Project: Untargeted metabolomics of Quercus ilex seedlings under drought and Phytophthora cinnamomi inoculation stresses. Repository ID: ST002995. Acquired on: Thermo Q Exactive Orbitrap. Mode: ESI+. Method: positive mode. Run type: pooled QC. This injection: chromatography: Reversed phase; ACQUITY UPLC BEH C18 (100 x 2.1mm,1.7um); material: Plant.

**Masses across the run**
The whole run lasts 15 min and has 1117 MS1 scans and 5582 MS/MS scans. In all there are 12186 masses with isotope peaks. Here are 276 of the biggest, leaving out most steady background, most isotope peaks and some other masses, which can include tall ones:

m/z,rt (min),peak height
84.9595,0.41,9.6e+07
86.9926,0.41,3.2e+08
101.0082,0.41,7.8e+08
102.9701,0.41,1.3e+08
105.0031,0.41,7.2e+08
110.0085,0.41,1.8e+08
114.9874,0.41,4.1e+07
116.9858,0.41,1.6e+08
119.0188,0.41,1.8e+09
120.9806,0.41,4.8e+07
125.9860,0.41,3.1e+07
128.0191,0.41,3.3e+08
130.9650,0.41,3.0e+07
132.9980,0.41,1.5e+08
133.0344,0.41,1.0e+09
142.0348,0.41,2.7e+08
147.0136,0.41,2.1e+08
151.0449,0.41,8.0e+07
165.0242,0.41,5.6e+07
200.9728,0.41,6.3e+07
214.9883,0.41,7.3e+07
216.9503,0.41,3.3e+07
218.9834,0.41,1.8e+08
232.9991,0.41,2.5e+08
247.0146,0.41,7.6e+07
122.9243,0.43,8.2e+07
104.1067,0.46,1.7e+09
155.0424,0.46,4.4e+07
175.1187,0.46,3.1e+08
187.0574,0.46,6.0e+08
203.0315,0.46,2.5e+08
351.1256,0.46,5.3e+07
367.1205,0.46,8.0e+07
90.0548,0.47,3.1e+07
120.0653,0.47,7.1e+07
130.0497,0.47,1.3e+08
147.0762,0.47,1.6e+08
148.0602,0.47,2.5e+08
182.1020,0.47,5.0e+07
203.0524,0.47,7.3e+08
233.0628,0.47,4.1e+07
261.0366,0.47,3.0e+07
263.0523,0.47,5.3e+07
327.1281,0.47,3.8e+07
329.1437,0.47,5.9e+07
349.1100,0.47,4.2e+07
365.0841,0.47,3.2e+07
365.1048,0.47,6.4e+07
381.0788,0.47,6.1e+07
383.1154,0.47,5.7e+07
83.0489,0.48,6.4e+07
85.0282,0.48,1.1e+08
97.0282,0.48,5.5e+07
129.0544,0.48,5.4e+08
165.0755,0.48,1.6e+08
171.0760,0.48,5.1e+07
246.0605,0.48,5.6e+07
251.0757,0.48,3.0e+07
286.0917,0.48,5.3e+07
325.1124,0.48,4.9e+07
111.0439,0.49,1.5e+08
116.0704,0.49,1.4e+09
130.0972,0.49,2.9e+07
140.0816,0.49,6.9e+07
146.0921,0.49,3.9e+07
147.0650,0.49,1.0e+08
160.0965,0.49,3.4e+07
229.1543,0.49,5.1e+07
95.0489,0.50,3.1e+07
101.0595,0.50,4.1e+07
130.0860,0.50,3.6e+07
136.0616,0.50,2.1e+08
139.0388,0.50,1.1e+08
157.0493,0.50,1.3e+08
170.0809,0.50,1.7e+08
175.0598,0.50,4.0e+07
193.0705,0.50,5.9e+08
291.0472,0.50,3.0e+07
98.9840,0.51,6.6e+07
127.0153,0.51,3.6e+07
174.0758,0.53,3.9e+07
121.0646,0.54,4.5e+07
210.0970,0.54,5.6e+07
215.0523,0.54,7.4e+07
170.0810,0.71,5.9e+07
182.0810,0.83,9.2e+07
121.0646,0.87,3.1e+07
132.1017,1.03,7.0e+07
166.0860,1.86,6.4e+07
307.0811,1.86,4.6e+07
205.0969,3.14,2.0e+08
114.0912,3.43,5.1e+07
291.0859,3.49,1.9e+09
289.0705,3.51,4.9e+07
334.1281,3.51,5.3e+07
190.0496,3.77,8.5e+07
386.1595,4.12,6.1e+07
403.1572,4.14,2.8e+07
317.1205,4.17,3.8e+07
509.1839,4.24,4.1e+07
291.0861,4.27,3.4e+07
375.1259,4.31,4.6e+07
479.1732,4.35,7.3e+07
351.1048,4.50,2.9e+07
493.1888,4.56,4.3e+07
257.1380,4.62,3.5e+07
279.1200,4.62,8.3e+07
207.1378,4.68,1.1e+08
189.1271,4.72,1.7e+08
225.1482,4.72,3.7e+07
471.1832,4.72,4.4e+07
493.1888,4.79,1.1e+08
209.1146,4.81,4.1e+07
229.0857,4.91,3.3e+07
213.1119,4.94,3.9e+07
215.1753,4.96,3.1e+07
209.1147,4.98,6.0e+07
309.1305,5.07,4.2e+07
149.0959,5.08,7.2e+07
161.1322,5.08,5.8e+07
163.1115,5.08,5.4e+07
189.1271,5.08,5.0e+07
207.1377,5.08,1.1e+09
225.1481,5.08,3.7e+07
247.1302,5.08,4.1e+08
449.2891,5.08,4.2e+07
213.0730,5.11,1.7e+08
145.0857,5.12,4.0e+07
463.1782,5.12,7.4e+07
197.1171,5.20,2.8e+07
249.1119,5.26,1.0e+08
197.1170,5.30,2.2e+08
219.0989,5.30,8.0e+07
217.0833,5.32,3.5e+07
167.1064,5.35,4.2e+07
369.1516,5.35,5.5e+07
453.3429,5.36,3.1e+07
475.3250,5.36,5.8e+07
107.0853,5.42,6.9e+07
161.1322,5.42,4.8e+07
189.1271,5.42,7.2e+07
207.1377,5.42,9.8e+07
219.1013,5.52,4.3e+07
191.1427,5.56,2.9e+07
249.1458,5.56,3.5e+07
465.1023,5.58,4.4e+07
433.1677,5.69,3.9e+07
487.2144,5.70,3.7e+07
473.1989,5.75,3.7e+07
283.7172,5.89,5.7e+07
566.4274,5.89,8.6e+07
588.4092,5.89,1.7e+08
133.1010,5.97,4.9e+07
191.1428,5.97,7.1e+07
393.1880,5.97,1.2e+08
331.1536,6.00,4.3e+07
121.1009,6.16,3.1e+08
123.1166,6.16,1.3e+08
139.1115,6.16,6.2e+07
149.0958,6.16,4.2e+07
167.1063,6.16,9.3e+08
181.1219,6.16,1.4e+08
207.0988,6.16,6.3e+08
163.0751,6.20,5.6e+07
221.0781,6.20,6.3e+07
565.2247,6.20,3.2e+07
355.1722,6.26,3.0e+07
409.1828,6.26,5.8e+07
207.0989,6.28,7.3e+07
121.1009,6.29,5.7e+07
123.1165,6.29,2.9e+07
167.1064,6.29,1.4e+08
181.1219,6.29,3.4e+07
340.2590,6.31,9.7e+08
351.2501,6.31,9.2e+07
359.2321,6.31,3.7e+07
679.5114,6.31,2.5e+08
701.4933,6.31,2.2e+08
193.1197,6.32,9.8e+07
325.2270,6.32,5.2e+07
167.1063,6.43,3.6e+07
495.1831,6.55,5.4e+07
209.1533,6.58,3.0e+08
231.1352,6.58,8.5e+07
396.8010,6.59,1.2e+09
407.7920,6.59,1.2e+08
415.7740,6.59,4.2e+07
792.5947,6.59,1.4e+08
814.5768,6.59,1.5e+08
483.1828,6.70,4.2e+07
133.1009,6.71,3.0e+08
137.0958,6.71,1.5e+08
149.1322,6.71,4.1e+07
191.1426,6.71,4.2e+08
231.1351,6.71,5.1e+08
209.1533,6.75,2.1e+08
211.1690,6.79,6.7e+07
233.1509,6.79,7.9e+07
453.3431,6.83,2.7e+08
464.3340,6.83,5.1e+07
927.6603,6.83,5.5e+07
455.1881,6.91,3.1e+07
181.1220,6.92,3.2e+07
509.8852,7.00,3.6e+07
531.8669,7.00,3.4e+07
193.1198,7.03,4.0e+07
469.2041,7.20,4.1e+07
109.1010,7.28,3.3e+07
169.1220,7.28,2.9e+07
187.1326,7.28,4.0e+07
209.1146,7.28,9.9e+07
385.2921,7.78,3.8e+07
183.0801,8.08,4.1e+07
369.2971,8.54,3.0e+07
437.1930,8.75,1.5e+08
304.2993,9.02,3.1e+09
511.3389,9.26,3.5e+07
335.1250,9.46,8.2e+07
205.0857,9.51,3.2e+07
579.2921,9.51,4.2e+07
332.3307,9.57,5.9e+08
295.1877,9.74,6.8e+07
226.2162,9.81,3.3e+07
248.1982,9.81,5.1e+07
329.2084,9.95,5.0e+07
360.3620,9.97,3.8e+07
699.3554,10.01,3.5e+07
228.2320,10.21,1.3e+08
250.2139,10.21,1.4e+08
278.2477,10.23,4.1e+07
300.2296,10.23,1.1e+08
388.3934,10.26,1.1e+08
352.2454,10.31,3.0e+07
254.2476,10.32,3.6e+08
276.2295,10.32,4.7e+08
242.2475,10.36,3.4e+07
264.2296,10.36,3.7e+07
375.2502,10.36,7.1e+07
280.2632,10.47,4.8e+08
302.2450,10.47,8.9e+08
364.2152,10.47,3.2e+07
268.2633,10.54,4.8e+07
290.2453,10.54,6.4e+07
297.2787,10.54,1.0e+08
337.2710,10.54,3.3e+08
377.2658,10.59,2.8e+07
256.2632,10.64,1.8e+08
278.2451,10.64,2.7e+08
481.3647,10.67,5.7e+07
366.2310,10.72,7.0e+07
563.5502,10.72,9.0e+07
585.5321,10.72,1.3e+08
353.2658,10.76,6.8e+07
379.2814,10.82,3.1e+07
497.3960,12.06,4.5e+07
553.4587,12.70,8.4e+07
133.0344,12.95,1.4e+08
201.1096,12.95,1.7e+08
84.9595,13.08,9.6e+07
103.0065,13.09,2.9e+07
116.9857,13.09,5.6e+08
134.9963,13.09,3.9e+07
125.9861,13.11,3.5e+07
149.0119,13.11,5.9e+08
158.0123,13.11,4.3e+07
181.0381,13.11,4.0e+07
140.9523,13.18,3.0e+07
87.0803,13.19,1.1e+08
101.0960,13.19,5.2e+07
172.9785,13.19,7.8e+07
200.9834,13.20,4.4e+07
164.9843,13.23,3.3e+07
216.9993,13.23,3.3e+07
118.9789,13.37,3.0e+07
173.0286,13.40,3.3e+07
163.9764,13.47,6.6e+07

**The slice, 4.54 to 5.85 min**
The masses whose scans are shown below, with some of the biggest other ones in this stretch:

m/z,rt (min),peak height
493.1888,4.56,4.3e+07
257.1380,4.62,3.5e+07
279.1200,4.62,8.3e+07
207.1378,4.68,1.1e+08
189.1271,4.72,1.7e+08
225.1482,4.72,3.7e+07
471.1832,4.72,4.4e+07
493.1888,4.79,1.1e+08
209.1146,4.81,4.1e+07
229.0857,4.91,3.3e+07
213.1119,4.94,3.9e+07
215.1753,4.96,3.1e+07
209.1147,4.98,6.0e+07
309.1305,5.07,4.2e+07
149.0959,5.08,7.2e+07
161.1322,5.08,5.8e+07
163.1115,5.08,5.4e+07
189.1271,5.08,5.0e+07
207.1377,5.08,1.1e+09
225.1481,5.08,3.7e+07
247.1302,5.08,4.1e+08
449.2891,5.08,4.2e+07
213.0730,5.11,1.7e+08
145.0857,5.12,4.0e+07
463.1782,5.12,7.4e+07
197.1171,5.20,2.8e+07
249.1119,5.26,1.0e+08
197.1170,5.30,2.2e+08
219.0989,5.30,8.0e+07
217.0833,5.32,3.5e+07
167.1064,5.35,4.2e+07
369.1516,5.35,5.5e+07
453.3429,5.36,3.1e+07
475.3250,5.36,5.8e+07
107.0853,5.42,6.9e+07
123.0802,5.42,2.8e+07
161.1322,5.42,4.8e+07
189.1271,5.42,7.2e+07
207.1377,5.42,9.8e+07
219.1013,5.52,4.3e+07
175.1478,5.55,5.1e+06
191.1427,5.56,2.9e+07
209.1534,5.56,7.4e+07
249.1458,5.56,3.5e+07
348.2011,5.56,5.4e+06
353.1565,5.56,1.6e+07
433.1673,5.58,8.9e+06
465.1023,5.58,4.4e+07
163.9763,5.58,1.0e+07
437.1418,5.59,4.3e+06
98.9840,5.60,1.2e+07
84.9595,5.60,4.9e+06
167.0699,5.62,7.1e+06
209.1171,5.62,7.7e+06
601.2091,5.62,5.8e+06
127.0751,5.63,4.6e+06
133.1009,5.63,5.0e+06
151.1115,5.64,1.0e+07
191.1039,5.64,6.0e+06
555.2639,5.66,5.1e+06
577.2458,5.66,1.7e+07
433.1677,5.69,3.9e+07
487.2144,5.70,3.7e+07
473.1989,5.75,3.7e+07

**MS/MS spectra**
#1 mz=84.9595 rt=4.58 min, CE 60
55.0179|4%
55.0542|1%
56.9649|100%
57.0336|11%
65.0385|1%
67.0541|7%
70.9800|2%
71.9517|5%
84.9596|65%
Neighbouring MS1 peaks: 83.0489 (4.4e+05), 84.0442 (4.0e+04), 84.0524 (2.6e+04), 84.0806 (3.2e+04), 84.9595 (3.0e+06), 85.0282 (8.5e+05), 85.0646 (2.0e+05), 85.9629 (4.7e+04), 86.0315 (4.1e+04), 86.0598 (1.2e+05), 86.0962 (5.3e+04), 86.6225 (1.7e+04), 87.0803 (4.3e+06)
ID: Reads as inorganic or metal-containing ion.

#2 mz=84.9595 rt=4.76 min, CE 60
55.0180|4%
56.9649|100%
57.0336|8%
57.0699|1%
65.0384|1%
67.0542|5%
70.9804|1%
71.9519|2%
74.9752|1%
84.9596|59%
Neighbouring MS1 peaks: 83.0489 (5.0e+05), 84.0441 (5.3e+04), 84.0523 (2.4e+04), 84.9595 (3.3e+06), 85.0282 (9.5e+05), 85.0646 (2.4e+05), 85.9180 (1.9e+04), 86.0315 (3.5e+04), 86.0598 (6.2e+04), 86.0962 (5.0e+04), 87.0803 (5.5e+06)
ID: Reads as inorganic or metal-containing ion.

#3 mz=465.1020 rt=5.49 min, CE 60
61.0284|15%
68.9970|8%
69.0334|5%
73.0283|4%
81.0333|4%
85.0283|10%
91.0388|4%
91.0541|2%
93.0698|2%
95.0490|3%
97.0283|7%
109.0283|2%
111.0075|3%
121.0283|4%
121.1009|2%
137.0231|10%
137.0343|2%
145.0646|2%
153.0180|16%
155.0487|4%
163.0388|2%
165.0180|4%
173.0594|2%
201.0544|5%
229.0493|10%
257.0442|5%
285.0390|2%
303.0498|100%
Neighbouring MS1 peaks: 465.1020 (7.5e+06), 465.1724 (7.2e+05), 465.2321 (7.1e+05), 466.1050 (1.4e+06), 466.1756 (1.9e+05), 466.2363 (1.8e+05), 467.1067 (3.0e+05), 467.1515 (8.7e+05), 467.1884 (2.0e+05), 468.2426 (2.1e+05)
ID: [M+H]+, C21H20O12, O=c1c(OC2OC(CO)C(O)C(O)C2O)c(-c2ccc(O)c(O)c2)oc2cc(O)cc(O)c12, Hyperoside [level 2] Stereochemistry is not determined. Belongs to Phenylpropanoids and polyketides > Flavonoids.
Peak assignments:
  303.0498: C15H11O7+
  285.0390: C15H9O6+
  257.0442: C14H9O5+
  229.0493: C13H9O4+
  201.0544: C12H9O3+
  173.0594: C11H9O2+
  165.0180: C8H5O4+
  163.0388: C9H7O3+
  155.0487: C11H7O+
  153.0180: C7H5O4+
  145.0646: C10H9O+
  137.0231: C7H5O3+
  121.0283: C7H5O2+
  111.0075: C5H3O3+
  109.0283: C6H5O2+
  97.0283: C5H5O2+
  95.0490: C6H7O+
  91.0388: C3H7O3+
  85.0283: C4H5O2+
  81.0333: C5H5O+
  73.0283: C3H5O2+
  69.0334: C4H5O+
  68.9970: C3HO2+
  61.0284: C2H5O2+

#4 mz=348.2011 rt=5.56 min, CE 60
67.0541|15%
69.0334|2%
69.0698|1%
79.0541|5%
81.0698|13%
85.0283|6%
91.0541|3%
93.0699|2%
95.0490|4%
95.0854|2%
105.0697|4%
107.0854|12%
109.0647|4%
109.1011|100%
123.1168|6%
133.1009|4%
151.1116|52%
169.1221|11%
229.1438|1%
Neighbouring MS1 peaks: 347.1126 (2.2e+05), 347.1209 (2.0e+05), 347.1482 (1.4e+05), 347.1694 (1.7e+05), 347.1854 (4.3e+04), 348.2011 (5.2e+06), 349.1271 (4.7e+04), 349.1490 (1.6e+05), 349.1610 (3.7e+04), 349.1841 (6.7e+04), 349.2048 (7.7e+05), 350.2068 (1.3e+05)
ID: Ion C16H30NO7+, likely [M+NH4]+ of C16H26O7; structure open.
Peak assignments:
  169.1221: C10H17O2+
  151.1116: C10H15O+
  133.1009: C10H13+
  123.1168: C9H15+
  109.1011: C8H13+
  109.0647: C7H9O+
  107.0854: C8H11+
  85.0283: C4H5O2+
  81.0698: C6H9+
  79.0541: C6H7+
  67.0541: C5H7+

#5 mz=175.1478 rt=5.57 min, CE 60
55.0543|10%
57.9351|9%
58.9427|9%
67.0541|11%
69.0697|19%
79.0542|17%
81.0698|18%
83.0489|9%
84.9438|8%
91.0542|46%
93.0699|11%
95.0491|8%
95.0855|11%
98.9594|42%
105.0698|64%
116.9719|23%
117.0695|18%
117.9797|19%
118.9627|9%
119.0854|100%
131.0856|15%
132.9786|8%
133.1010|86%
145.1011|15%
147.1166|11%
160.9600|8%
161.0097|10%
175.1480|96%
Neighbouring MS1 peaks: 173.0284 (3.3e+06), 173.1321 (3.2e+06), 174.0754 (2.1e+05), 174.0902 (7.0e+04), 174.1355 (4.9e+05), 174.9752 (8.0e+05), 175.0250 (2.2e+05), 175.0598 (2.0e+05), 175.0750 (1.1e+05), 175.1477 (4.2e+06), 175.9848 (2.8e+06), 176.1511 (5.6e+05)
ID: The ion is C13H19+.
Peak assignments:
  175.1480: precursor
  147.1166: C11H15+ (loss of C2H4)
  145.1011: C11H13+ (loss of C2H6)
  133.1010: C10H13+ (loss of C3H6)
  131.0856: C10H11+ (loss of C3H8)
  119.0854: C9H11+ (loss of C4H8)
  117.0695: C9H9+ (loss of C4H10)
  105.0698: C8H9+ (loss of C5H10)
  95.0855: C7H11+ (loss of C6H8)
  93.0699: C7H9+ (loss of C6H10)
  91.0542: C7H7+ (loss of C6H12)
  81.0698: C6H9+ (loss of C7H10)
  79.0542: C6H7+ (loss of C7H12)
  69.0697: C5H9+
  67.0541: C5H7+
  55.0543: C4H7+

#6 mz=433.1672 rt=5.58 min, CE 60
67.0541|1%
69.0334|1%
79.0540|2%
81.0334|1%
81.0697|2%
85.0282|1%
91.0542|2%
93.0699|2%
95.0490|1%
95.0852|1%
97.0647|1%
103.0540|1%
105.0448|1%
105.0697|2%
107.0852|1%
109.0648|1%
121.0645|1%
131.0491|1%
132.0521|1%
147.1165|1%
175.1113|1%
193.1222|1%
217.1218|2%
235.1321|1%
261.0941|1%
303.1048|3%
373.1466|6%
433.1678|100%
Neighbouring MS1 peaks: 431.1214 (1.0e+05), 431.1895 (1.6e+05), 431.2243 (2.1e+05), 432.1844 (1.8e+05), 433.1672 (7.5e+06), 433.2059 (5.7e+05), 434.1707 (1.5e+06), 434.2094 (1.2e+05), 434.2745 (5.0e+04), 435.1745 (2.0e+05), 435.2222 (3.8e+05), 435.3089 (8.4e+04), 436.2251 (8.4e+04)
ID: Best ion formula, uncertain: C17H30NaO11+.
Peak assignments:
  433.1678: precursor
  373.1466: C15H26NaO9+ (loss of C2H4O2)
  303.1048: C11H20NaO8+
  261.0941: C9H18NaO7+
  235.1321: C14H19O3+
  217.1218: C14H17O2+
  193.1222: C12H17O2+
  175.1113: C12H15O+
  147.1165: C11H15+
  131.0491: C9H7O+
  121.0645: C8H9O+
  109.0648: C7H9O+
  107.0852: C8H11+
  105.0697: C8H9+
  103.0540: C8H7+
  97.0647: C6H9O+
  95.0852: C7H11+
  95.0490: C6H7O+
  93.0699: C7H9+
  91.0542: C7H7+
  85.0282: C4H5O2+
  81.0697: C6H9+
  81.0334: C5H5O+
  79.0540: C6H7+
  69.0334: C4H5O+
  67.0541: C5H7+

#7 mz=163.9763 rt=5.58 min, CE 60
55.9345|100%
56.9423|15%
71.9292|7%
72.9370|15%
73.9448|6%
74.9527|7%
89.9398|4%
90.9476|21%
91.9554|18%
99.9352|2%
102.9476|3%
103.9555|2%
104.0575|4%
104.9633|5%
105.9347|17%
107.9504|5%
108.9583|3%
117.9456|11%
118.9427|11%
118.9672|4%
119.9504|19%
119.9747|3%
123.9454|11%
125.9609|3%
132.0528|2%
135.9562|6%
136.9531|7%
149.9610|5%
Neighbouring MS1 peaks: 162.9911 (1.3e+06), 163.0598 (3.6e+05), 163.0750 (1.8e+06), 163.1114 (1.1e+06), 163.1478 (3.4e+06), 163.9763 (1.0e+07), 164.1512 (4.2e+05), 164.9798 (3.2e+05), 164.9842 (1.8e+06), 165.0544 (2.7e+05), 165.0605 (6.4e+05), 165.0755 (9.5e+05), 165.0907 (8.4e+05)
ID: Reads as inorganic or metal-containing ion.

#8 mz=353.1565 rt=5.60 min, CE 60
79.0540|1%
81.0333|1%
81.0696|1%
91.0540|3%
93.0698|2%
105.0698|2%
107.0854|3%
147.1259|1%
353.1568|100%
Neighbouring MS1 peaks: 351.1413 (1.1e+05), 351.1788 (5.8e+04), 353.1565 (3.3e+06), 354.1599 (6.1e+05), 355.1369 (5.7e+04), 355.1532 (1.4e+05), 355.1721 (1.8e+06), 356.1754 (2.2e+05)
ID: Elutes with scan 4, and together they fit one molecule, C16H26O7, as [M+NH4]+ there and [M+Na]+ here. So this ion is probably C16H26NaO7+.
Peak assignments:
  353.1568: precursor
  107.0854: C8H11+
  105.0698: C8H9+
  93.0698: C7H9+
  91.0540: C7H7+
  81.0696: C6H9+
  81.0333: C5H5O+
  79.0540: C6H7+

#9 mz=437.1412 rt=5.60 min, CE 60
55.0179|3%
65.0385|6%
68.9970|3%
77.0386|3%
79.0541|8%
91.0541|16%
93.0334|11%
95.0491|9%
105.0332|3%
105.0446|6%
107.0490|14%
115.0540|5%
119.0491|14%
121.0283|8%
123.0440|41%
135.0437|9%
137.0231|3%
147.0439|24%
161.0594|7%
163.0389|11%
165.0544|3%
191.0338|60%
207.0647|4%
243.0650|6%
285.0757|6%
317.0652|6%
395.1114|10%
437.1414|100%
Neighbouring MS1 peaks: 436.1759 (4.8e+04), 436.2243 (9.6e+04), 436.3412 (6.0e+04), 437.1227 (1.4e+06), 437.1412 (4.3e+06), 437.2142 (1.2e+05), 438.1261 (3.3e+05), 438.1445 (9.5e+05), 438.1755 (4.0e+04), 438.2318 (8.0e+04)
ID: Formula candidates: C17H21N6O8+, score 0.55; C19H26NaO10+, score 0.40. The first would be C17H20N6O8 as [M+H]+. If C17H21N6O8+: fragment formulas: 207.0647 C11H11O4+, 191.0338 C10H7O4+, 165.0544 C9H9O3+, 163.0389 C9H7O3+, 161.0594 C10H9O2+, 147.0439 C9H7O2+, 137.0231 C7H5O3+, 135.0437 C8H7O2+, 123.0440 C7H7O2+, 121.0283 C7H5O2+, 119.0491 C8H7O+, 115.0540 C9H7+, 107.0490 C7H7O+, 105.0446 C6H5N2+, 105.0332 C7H5O+, 95.0491 C6H7O+, 93.0334 C6H5O+, 91.0541 C7H7+, 79.0541 C6H7+, 77.0386 C6H5+, 68.9970 C3HO2+, 65.0385 C5H5+, 55.0179 C3H3O+.

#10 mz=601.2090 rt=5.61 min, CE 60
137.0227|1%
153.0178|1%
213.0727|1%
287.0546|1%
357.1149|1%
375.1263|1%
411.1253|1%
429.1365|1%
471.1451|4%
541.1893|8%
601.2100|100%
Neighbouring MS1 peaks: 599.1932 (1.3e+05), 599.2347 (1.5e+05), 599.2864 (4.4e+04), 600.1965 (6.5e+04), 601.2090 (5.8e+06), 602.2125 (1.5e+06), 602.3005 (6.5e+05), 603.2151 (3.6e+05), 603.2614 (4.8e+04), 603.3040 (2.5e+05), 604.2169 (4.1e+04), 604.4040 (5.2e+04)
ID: Ion C25H38NaO15+, likely [M+Na]+ of C25H38O15; structure open.
Peak assignments:
  601.2100: precursor
  541.1893: C23H34NaO13+ (loss of C2H4O2)
  429.1365: C17H26NaO11+
  411.1253: C17H24NaO10+
  375.1263: C14H24NaO10+
  357.1149: C14H22NaO9+
  287.0546: C15H11O6+
  213.0727: C8H14NaO5+
  153.0178: C7H5O4+
  137.0227: C7H5O3+

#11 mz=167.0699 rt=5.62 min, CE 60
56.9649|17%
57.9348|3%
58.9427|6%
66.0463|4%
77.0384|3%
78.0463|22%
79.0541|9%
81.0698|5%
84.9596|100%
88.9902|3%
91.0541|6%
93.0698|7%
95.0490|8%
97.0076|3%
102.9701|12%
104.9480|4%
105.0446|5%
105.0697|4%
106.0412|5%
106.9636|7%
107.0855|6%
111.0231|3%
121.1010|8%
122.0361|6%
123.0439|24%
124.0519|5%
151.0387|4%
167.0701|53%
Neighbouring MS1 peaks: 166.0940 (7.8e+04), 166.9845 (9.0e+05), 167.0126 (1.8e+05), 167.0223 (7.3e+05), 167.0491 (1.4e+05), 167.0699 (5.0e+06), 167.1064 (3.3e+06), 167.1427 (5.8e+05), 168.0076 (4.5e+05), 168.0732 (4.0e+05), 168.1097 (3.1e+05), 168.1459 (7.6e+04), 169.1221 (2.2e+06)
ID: The ion is C9H11O3+. Much of the strong signal is not assigned to this ion. The spectrum may be mixed.

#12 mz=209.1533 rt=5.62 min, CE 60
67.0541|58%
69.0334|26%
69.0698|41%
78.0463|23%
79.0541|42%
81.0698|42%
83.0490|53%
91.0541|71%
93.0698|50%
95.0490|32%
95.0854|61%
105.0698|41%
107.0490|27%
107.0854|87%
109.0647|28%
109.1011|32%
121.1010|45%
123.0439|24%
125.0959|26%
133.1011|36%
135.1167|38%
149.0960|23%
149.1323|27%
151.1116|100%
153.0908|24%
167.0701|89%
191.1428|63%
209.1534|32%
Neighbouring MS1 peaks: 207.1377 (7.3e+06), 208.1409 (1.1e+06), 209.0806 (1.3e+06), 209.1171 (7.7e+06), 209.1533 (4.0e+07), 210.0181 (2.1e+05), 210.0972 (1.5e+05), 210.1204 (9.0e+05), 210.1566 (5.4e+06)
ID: Ion C13H21O2+, likely [M+H]+ of C13H20O2; structure open.
Peak assignments:
  209.1534: precursor
  191.1428: C13H19O+ (loss of H2O)
  153.0908: C9H13O2+ (loss of C4H8)
  151.1116: C10H15O+ (loss of C3H6O)
  149.1323: C11H17+ (loss of C2H4O2)
  149.0960: C10H13O+ (loss of C3H8O)
  135.1167: C10H15+ (loss of C3H6O2)
  133.1011: C10H13+ (loss of C3H8O2)
  125.0959: C8H13O+ (loss of C5H8O)
  123.0439: C7H7O2+ (loss of C6H14)
  121.1010: C9H13+ (loss of C4H8O2)
  109.1011: C8H13+
  109.0647: C7H9O+
  107.0854: C8H11+
  107.0490: C7H7O+
  105.0698: C8H9+
  95.0854: C7H11+
  95.0490: C6H7O+
  93.0698: C7H9+
  91.0541: C7H7+
  83.0490: C5H7O+
  81.0698: C6H9+
  79.0541: C6H7+
  78.0463: C6H6+•
  69.0698: C5H9+
  69.0334: C4H5O+
  67.0541: C5H7+
Ranked candidates for C13H20O2 [M+H]+:
  CC(=O)C=CC12OC1(C)CCCC2(C)C: 0.41
  3,3,5-trimethyl-4-[(E)-3-oxobut-1-enyl]cyclohexan-1-one, CC(=O)C=CC1C(C)CC(=O)CC1(C)C: 0.07
  something else: 0.52

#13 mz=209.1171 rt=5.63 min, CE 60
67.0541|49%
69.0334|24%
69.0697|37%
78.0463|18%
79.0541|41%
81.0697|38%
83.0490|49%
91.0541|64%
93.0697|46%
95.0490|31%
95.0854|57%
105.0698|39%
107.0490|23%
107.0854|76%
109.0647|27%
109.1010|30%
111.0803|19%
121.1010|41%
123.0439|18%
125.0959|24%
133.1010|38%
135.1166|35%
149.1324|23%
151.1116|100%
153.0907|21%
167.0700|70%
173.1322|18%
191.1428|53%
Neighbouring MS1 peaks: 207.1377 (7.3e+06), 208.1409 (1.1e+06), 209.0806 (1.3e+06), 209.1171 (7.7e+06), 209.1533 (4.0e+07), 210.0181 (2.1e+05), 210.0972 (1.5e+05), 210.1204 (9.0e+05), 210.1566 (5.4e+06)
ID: The ion is C12H17O3+.
Peak assignments:
  167.0700: C9H11O3+ (loss of C3H6)
  153.0907: C9H13O2+ (loss of C3H4O)
  151.1116: C10H15O+ (loss of C2H2O2)
  135.1166: C10H15+ (loss of C2H2O3)
  133.1010: C10H13+ (loss of C2H4O3)
  125.0959: C8H13O+ (loss of C4H4O2)
  123.0439: C7H7O2+ (loss of C5H10O)
  121.1010: C9H13+ (loss of C3H4O3)
  111.0803: C7H11O+ (loss of C5H6O2)
  109.1010: C8H13+
  109.0647: C7H9O+
  107.0854: C8H11+
  107.0490: C7H7O+
  105.0698: C8H9+
  95.0854: C7H11+
  95.0490: C6H7O+
  93.0697: C7H9+
  91.0541: C7H7+
  83.0490: C5H7O+
  81.0697: C6H9+
  79.0541: C6H7+
  78.0463: C6H6+•
  69.0697: C5H9+
  69.0334: C4H5O+
  67.0541: C5H7+

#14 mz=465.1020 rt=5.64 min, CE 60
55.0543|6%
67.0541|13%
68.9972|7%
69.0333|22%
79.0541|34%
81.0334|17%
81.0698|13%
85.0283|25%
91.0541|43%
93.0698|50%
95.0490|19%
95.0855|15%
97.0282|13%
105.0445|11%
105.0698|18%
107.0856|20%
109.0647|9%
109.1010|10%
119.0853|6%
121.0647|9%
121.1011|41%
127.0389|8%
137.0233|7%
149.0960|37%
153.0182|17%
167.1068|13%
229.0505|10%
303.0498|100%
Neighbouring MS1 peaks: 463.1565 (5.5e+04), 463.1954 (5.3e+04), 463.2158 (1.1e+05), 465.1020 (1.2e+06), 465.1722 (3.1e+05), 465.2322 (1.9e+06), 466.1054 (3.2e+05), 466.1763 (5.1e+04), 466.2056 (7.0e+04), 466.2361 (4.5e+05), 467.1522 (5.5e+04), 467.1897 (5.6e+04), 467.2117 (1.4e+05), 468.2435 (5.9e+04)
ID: Best ion formula, uncertain: C21H21O12+. Likely class: Flavonoids. The spectrum may be mixed.
Peak assignments:
  303.0498: C15H11O7+
  167.1068: C10H15O2+
  153.0182: C7H5O4+
  149.0960: C10H13O+
  137.0233: C7H5O3+
  127.0389: C6H7O3+
  121.1011: C9H13+
  121.0647: C8H9O+
  119.0853: C9H11+
  109.1010: C8H13+
  109.0647: C7H9O+
  107.0856: C8H11+
  105.0698: C8H9+
  97.0282: C5H5O2+
  95.0855: C7H11+
  95.0490: C6H7O+
  93.0698: C7H9+
  91.0541: C7H7+
  85.0283: C4H5O2+
  81.0698: C6H9+
  81.0334: C5H5O+
  79.0541: C6H7+
  69.0333: C4H5O+
  68.9972: C3HO2+
  67.0541: C5H7+
  55.0543: C4H7+

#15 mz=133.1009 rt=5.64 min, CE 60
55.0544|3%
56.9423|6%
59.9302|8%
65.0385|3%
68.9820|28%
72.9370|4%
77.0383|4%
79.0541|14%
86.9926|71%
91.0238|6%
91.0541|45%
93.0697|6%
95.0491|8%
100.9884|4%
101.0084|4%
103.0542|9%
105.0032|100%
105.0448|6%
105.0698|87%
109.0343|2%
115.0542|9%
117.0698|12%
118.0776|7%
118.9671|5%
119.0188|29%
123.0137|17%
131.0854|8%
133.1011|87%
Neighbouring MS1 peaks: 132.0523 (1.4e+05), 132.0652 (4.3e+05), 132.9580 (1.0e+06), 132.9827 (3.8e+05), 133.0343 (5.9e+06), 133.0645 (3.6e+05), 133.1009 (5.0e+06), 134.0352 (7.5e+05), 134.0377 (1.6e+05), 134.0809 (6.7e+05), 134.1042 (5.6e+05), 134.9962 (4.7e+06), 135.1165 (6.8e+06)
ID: The ion is C10H13+. A better scan would help confirm this. Much of the strong signal is not assigned to this ion. The spectrum may be mixed.

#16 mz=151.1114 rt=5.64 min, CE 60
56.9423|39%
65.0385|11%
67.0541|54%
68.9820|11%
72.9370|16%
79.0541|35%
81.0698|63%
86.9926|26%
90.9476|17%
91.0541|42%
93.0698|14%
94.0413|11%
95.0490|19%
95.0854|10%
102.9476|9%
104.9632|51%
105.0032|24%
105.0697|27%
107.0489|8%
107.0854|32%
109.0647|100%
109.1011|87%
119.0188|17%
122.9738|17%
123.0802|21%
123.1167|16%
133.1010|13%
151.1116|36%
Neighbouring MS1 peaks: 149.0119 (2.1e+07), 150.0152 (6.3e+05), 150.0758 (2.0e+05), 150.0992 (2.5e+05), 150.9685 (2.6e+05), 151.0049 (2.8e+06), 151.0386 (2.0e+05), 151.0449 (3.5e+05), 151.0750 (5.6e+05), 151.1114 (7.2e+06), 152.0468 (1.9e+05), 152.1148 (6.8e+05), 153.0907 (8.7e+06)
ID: The ion is C10H15O+.
Peak assignments:
  151.1116: precursor
  133.1010: C10H13+ (loss of H2O)
  123.1167: C9H15+ (loss of CO)
  123.0802: C8H11O+ (loss of C2H4)
  109.1011: C8H13+ (loss of C2H2O)
  109.0647: C7H9O+ (loss of C3H6)
  107.0854: C8H11+ (loss of C2H4O)
  107.0489: C7H7O+ (loss of C3H8)
  105.0697: C8H9+ (loss of C2H6O)
  95.0854: C7H11+ (loss of C3H4O)
  95.0490: C6H7O+ (loss of C4H8)
  94.0413: C6H6O+•
  93.0698: C7H9+ (loss of C3H6O)
  91.0541: C7H7+ (loss of C3H8O)
  81.0698: C6H9+ (loss of C4H6O)
  79.0541: C6H7+ (loss of C4H8O)
  67.0541: C5H7+ (loss of C5H8O)
  65.0385: C5H5+ (loss of C5H10O)

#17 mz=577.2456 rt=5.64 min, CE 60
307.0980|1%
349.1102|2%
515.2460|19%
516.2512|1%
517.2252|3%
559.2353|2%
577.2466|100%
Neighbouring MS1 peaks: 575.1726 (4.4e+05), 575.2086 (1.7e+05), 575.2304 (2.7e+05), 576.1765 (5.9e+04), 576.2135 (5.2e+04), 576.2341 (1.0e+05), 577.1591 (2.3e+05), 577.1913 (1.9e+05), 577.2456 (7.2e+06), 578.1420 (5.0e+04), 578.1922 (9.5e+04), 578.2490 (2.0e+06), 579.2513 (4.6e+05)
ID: Mass differences fit H2O to 559.2353, C2H4O2 to 517.2252.

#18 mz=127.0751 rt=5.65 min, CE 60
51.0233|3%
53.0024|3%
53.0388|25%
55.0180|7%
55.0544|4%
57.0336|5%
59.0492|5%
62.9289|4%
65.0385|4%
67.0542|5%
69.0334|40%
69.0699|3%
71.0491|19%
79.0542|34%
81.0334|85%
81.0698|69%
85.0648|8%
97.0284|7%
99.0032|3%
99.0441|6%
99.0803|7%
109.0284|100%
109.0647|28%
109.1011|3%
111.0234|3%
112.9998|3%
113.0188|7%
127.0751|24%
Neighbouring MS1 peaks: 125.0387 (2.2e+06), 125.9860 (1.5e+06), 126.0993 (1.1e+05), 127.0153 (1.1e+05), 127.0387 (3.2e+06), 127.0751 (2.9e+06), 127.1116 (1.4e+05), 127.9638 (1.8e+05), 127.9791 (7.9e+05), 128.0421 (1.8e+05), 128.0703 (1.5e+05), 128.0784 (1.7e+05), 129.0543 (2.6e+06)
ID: The ion is C7H11O2+. The spectrum may be mixed.
Peak assignments:
  127.0751: precursor
  109.0647: C7H9O+ (loss of H2O)
  99.0803: C6H11O+ (loss of CO)
  99.0441: C5H7O2+ (loss of C2H4)
  97.0284: C5H5O2+ (loss of C2H6)
  85.0648: C5H9O+ (loss of C2H2O)
  81.0698: C6H9+ (loss of CH2O2)
  81.0334: C5H5O+ (loss of C2H6O)
  79.0542: C6H7+ (loss of CH4O2)
  71.0491: C4H7O+ (loss of C3H4O)
  69.0334: C4H5O+ (loss of C3H6O)
  67.0542: C5H7+ (loss of C2H4O2)
  59.0492: C3H7O+ (loss of C4H4O)
  57.0336: C3H5O+ (loss of C4H6O)
  55.0544: C4H7+ (loss of C3H4O2)
  55.0180: C3H3O+ (loss of C4H8O)
  53.0388: C4H5+ (loss of C3H6O2)

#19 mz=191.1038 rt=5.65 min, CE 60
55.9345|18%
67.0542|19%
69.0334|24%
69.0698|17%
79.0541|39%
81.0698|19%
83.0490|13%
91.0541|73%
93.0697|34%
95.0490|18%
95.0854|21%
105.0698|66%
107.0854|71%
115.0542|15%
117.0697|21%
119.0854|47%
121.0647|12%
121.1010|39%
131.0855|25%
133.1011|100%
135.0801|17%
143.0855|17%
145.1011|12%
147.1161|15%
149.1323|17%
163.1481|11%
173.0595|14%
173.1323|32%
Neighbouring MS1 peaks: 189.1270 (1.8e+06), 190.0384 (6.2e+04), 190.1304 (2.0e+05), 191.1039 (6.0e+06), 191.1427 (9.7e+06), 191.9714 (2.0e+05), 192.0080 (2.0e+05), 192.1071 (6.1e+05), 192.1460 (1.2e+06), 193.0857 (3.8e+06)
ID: The ion is C10H16NaO2+. This ion alone may not settle the call.
Peak assignments:
  135.0801: C9H11O+
  133.1011: C10H13+
  131.0855: C10H11+
  121.1010: C9H13+ (loss of CH3NaO2)
  121.0647: C8H9O+
  119.0854: C9H11+
  117.0697: C9H9+
  107.0854: C8H11+ (loss of C2H5NaO2)
  105.0698: C8H9+
  95.0854: C7H11+ (loss of C3H5NaO2)
  95.0490: C6H7O+ (loss of C4H9NaO)
  93.0697: C7H9+ (loss of C3H7NaO2)
  91.0541: C7H7+
  83.0490: C5H7O+
  81.0698: C6H9+
  79.0541: C6H7+
  69.0698: C5H9+
  69.0334: C4H5O+
  67.0542: C5H7+

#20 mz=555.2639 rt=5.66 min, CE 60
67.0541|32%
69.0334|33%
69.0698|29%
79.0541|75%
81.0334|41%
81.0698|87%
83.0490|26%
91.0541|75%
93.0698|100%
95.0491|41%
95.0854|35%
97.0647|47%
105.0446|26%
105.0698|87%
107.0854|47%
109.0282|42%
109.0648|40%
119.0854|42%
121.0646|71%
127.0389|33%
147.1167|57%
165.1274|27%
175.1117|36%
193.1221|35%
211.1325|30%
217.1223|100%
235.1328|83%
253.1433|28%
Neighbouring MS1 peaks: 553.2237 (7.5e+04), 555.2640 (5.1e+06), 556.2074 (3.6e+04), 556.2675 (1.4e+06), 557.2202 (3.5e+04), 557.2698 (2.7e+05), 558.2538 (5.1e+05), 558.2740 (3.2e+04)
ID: Best formula C24H42O14 as [M+H]+; not identified further.
Peak assignments:
  253.1433: C14H21O4+
  235.1328: C14H19O3+
  217.1223: C14H17O2+
  211.1325: C12H19O3+
  193.1221: C12H17O2+
  175.1117: C12H15O+
  165.1274: C11H17O+
  147.1167: C11H15+
  127.0389: C6H7O3+
  121.0646: C8H9O+
  119.0854: C9H11+
  109.0648: C7H9O+
  109.0282: C6H5O2+
  107.0854: C8H11+
  105.0698: C8H9+
  97.0647: C6H9O+
  95.0854: C7H11+
  95.0491: C6H7O+
  93.0698: C7H9+
  91.0541: C7H7+
  83.0490: C5H7O+
  81.0698: C6H9+
  81.0334: C5H5O+
  79.0541: C6H7+
  69.0698: C5H9+
  69.0334: C4H5O+
  67.0541: C5H7+

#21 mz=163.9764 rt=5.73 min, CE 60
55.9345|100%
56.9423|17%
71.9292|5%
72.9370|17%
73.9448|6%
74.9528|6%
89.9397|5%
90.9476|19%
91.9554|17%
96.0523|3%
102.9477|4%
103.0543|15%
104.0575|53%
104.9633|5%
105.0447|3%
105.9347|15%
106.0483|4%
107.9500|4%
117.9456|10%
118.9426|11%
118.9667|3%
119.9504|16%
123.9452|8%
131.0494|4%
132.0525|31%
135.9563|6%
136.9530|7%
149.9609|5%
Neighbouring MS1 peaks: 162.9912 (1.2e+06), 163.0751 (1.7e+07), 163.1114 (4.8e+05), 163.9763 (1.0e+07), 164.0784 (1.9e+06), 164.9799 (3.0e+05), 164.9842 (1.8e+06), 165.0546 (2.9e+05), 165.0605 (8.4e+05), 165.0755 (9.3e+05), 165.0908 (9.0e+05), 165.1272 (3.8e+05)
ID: Reads as inorganic or metal-containing ion.

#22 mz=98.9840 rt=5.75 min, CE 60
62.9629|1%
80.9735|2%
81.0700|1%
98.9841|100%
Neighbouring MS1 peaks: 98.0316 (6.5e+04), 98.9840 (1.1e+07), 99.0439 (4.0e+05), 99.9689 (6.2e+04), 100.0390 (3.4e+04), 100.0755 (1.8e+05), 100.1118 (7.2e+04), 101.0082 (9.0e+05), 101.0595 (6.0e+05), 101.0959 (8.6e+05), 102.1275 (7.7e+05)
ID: Reads as inorganic or metal-containing ion. A better scan would help confirm this.

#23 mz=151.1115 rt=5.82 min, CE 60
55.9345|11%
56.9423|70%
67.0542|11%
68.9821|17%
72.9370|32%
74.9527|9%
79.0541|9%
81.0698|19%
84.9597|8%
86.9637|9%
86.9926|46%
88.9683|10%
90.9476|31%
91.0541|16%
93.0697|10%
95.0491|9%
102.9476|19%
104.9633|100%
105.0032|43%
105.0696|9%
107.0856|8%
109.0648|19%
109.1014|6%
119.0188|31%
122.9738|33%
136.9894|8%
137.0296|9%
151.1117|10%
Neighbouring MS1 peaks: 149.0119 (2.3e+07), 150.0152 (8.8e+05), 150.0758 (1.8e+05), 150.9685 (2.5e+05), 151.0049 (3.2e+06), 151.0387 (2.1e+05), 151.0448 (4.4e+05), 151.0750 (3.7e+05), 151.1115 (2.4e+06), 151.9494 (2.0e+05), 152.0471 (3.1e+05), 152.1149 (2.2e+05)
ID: The ion is C10H15O+. Much of the strong signal is not assigned to this ion. The spectrum may be mixed.

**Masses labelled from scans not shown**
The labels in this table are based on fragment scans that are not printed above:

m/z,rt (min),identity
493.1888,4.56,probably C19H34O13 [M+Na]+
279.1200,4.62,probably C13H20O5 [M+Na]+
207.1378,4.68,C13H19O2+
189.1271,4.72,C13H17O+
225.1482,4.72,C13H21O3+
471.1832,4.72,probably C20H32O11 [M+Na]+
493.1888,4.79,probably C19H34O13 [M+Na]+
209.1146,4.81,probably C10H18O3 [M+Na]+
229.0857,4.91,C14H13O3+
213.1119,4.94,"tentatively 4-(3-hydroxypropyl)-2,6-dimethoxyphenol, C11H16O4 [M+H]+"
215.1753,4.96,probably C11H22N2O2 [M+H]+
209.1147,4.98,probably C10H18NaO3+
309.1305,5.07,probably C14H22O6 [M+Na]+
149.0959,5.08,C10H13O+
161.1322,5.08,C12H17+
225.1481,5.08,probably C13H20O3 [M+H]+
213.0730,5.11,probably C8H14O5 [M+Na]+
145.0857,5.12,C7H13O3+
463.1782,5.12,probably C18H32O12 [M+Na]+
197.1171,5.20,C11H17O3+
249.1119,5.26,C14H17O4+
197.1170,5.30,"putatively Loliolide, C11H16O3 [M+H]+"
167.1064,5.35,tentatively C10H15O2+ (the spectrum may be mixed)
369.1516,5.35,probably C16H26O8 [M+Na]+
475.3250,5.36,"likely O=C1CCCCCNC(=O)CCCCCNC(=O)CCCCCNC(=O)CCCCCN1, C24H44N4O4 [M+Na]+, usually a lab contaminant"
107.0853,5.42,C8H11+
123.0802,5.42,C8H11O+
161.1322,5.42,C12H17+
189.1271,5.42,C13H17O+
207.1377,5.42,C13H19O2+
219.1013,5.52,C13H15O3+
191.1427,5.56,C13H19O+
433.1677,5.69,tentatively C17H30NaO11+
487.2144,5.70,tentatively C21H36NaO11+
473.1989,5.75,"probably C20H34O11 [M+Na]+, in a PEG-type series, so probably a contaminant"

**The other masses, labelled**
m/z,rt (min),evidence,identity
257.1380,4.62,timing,probably [M+H]+ of the molecule that gives 279.1200 (C13H20O5)
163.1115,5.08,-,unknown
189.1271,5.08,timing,probably [M+H-2H2O]+ of the molecule that gives 225.1481 (C13H20O3)
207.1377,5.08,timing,probably [M+H-H2O]+ of the molecule that gives 225.1481 (C13H20O3)
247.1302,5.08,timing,probably [M+Na]+ of the molecule that gives 225.1481 (C13H20O3)
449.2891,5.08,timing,probably [2M+H]+ of the molecule that gives 225.1481 (C13H20O3)
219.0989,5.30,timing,probably [M+Na]+ of the molecule that gives 197.1170 (putatively Loliolide)
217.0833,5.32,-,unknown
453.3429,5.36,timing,"probably [M+H]+ of the molecule that gives 475.3250 (likely O=C1CCCCCNC(=O)CCCCCNC(=O)CCCCCNC(=O)CCCCCN1), usually a lab contaminant"
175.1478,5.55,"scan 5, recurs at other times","C13H19+ (perhaps background, or a peak's tail)"
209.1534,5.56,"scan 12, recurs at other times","probably C13H20O2 [M+H]+ (perhaps background, or a peak's tail)"
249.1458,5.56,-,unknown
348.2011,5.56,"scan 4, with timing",probably [M+NH4]+ of the molecule that gives 353.1565 (C16H26O7)
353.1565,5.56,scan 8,probably C16H26O7 [M+Na]+
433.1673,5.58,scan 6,tentatively C17H30NaO11+
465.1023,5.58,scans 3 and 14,"putatively Hyperoside or an isomer, C21H20O12 [M+H]+"
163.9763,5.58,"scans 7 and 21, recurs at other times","probably an inorganic or metal-containing ion (perhaps background, or a peak's tail)"
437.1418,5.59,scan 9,unknown
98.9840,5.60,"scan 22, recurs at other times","probably an inorganic or metal-containing ion (perhaps background, or a peak's tail)"
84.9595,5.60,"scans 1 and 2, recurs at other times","probably an inorganic or metal-containing ion (perhaps background, or a peak's tail)"
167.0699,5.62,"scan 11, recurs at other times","probably C9H11O3+ (the spectrum may be mixed) (perhaps background, or a peak's tail)"
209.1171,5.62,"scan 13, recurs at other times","C12H17O3+ (perhaps background, or a peak's tail)"
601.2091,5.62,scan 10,probably C25H38O15 [M+Na]+
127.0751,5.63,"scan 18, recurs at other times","C7H11O2+ (the spectrum may be mixed) (perhaps background, or a peak's tail)"
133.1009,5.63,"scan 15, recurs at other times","probably C10H13+ (the spectrum may be mixed) (perhaps background, or a peak's tail)"
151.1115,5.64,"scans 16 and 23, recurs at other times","C10H15O+ (perhaps background, or a peak's tail)"
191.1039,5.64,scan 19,probably C10H16NaO2+
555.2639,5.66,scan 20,probably C24H42O14 [M+H]+
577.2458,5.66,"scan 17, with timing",probably [M+Na]+ of the molecule that gives 555.2639 (C24H42O14)

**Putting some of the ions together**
- At 4.62 min, 2 masses probably come from one molecule, C13H20O5: 279.1200 [M+Na]+ and 257.1380 [M+H]+.
- At 5.08 min, 5 masses probably come from one molecule, C13H20O3: 225.1481 [M+H]+, 247.1302 [M+Na]+, 207.1377 [M+H-H2O]+, 189.1271 [M+H-2H2O]+ and 449.2891 [2M+H]+.
- At 5.30 min, 2 masses probably come from one molecule, putatively Loliolide (C11H16O3): 197.1170 [M+H]+ and 219.0989 [M+Na]+.
- At 5.36 min, 2 masses probably come from one molecule, likely O=C1CCCCCNC(=O)CCCCCNC(=O)CCCCCNC(=O)CCCCCN1 (C24H44N4O4), usually a lab contaminant: 475.3250 [M+Na]+ and 453.3429 [M+H]+.
- At 5.56 min, 2 masses probably come from one molecule, C16H26O7: 353.1565 [M+Na]+ and 348.2011 [M+NH4]+.
- At 5.66 min, 2 masses probably come from one molecule, C24H42O14: 555.2639 [M+H]+ and 577.2458 [M+Na]+.